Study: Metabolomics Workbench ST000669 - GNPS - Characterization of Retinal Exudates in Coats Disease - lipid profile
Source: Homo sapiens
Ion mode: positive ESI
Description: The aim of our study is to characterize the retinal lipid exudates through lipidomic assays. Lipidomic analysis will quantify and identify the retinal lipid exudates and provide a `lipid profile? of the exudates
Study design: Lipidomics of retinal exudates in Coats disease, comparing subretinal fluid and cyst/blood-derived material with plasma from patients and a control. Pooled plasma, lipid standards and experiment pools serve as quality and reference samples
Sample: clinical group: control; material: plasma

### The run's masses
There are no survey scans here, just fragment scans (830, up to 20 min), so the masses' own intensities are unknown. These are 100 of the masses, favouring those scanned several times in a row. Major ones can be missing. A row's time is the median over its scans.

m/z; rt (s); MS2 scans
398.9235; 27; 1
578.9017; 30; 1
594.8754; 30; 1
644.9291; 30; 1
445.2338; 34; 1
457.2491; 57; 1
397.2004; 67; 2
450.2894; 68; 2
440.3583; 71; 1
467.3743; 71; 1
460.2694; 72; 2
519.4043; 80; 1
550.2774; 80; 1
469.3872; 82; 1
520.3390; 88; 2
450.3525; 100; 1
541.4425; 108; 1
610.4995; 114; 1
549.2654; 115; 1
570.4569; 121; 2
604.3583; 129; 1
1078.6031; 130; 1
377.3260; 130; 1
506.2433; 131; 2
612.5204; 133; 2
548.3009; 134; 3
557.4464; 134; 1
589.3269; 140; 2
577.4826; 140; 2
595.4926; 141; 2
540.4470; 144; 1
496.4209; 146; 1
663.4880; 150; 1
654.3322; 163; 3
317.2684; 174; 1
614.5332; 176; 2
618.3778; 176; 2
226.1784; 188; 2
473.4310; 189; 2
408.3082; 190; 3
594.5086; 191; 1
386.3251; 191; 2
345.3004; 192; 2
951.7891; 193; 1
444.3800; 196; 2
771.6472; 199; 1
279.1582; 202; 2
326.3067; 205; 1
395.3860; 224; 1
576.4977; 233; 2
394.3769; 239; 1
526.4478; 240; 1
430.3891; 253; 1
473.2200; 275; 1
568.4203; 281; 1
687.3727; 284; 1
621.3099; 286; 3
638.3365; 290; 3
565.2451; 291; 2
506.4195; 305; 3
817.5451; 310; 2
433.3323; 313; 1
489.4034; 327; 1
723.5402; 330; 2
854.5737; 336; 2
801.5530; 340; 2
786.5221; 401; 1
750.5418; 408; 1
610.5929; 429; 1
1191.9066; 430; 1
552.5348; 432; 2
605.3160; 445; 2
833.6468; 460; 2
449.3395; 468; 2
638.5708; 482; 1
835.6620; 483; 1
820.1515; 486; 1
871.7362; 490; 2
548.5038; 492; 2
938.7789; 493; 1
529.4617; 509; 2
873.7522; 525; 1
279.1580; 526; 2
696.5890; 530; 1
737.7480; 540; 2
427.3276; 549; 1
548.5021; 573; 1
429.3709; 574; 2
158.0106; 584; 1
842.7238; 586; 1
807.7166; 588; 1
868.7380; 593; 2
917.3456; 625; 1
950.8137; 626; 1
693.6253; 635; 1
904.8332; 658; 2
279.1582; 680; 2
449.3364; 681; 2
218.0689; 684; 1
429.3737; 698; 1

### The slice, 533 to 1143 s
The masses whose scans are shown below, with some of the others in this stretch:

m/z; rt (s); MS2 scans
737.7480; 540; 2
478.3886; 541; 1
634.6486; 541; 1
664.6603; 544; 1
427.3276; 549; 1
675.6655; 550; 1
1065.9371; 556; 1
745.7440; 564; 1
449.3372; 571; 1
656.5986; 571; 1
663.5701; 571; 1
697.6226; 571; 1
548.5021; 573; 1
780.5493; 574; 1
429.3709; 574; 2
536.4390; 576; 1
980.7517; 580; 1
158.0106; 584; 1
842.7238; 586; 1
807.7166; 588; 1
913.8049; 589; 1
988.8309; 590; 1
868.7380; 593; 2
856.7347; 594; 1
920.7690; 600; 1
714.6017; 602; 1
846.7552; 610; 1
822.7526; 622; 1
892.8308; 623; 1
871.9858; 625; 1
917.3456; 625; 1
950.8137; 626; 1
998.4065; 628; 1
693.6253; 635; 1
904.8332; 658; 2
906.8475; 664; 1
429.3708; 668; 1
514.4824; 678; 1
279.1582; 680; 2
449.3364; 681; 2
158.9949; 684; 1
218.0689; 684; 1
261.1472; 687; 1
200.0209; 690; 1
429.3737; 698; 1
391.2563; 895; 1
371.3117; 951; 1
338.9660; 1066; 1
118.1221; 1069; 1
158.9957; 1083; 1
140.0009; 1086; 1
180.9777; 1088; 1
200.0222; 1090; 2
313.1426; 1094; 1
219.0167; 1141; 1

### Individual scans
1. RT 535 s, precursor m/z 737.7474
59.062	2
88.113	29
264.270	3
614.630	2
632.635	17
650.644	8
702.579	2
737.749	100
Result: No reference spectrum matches. Formula candidates: C47H97N2O3+ 0.22. Small ions: 88.113 C5H14N+.

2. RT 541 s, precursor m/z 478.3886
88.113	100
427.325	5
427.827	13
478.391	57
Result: Best ion formula, uncertain: C29H52NO4+. This scan alone may not settle the call. Estimated probability 0.83.
Annotated peaks: m/z 88.113 C5H14N+; m/z 478.391 C29H52NO4+ (precursor)

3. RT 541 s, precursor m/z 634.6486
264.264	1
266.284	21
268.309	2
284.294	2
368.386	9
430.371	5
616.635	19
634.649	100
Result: Likely formula C42H83NO2 ([M+H]+, ion C42H84NO2+). This scan alone may not settle the call. Estimated probability 0.85.
Ranked candidates for C42H83NO2 [M+H]+: 25% N-[(2S,3R)-3-hydroxyoctadecan-2-yl]tetracos-15-enamide, CCCCCCCCC=CCCCCCCCCCCCCCC(=O)NC(C)C(O)CCCCCCCCCCCCCCC; 75% not listed
Annotated peaks: m/z 266.284 C18H36N+; m/z 284.294 C18H38NO+; m/z 616.635 C42H82NO+ loss of H2O; m/z 634.649 C42H84NO2+ (precursor)

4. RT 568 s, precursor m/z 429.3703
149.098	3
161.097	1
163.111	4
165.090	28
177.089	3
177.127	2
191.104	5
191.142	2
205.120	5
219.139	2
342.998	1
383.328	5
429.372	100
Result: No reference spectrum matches. Formula candidates: C29H49O2+ 0.31; C24H49N2O4+ 0.15. Neutral losses: C2H6O to 383.328.

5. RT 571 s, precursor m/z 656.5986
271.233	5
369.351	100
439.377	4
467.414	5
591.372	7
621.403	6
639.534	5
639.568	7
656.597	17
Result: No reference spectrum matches. Formula candidates: C43H78NO3+ 0.77. If C43H78NO3+: assigned ions: 639.568 C43H75O3+, 369.351 C27H45+.

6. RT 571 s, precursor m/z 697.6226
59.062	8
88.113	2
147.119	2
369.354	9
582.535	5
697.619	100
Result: Best ion formula, uncertain: C45H81N2O3+. This ion alone may not settle the call.

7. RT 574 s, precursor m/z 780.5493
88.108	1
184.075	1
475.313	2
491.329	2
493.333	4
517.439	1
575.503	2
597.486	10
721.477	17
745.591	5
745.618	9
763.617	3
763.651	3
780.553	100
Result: Best ion formula, uncertain: C42H80NNaO8P+. The call may need more than this one scan.

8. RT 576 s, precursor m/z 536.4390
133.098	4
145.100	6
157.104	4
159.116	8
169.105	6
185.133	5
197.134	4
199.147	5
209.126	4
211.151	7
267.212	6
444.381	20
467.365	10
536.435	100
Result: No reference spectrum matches. No formula scored well. Small ions: 159.116 C12H15+.

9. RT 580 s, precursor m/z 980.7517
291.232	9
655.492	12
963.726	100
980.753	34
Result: Best ion formula, uncertain: C58H103NNaO9+. This ion alone may not settle the call. Estimated probability 0.60.
Annotated peaks: m/z 291.232 C19H31O2+; m/z 963.726 C58H100NaO9+ loss of NH3; m/z 980.753 C58H103NNaO9+ (precursor)

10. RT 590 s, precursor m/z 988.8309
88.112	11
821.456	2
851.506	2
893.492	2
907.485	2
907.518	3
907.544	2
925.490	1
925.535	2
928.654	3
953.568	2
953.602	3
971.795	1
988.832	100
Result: Best ion formula, uncertain: C64H110NO6+.

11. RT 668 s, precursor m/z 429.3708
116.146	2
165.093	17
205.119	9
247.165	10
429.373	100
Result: Best ion formula, uncertain: C29H49O2+. May be an in-source fragment.

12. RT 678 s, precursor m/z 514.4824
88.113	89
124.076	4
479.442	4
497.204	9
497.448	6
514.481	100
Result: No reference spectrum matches. Formula candidates: C31H64NO4+ 0.61. Small ions: 88.113 C5H14N+.

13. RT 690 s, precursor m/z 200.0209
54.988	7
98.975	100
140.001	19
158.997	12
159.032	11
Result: Reads as calcium adduct ion (CaC6H10NO4+). Estimated probability 0.80.

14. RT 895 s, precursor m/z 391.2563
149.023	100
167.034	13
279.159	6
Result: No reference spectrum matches. Formula candidates: C22H35N2O4+ 0.13.

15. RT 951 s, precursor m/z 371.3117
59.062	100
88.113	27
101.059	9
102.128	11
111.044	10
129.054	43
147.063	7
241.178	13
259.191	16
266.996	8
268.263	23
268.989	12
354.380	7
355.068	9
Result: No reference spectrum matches. No formula scored well. Small ions: 102.128 C6H16N+, 88.113 C5H14N+.

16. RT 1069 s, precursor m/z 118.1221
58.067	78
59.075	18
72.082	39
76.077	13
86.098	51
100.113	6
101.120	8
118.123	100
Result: Best ion formula, uncertain: C6H16NO+. The call may need more than this one scan.

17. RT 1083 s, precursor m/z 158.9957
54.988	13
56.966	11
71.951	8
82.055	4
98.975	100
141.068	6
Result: Likely inorganic or metal-containing ion. Estimated probability 0.80.

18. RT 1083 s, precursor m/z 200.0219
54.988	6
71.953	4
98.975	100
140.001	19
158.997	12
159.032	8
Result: Reads as calcium adduct ion (CaC6H10NO4+). Estimated probability 0.80.

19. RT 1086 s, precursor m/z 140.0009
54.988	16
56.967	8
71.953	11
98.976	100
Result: Likely inorganic or metal-containing ion. Estimated probability 0.80.

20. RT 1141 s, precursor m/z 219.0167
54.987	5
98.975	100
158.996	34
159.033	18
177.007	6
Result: Likely metal adduct ion. Estimated probability 0.66.

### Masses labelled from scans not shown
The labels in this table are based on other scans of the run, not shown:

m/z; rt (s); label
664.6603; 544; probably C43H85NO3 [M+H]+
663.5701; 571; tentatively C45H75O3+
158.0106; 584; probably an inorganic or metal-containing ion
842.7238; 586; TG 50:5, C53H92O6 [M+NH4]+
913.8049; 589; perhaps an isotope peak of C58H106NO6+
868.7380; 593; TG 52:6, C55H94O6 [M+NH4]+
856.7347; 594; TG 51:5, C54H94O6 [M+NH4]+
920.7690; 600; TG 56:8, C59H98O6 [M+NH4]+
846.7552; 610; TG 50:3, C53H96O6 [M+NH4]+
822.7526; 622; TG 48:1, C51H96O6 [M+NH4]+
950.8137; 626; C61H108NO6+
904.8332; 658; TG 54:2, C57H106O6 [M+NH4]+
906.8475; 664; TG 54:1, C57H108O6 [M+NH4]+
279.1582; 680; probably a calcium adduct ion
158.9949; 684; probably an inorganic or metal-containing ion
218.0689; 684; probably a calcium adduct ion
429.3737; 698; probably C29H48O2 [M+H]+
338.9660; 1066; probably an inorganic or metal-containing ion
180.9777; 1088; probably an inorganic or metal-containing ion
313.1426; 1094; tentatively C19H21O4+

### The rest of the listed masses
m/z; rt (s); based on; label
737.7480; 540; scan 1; unassigned
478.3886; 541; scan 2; tentatively C29H52NO4+
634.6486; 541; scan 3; probably C42H83NO2 [M+H]+
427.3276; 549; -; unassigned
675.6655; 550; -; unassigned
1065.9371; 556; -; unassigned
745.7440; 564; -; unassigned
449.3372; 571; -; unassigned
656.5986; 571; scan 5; unassigned
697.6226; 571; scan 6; tentatively C45H81N2O3+
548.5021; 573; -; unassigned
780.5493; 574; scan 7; tentatively C42H80NNaO8P+
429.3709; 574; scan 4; unassigned
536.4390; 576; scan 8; unassigned
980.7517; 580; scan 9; tentatively C58H103NNaO9+
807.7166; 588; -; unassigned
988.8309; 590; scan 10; tentatively C64H110NO6+
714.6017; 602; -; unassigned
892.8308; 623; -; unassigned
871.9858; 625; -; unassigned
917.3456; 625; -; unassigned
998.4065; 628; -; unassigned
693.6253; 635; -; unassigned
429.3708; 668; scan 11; tentatively C29H49O2+
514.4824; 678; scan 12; unassigned
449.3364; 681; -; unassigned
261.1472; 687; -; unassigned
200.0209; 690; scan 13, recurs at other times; probably a calcium adduct ion (perhaps background, or a peak's tail)
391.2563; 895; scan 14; unassigned
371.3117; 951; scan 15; unassigned
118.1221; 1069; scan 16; tentatively C6H16NO+
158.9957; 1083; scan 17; probably an inorganic or metal-containing ion
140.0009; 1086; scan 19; probably an inorganic or metal-containing ion
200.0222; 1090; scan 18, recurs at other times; probably a calcium adduct ion (perhaps background, or a peak's tail)
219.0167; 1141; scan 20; probably a metal adduct ion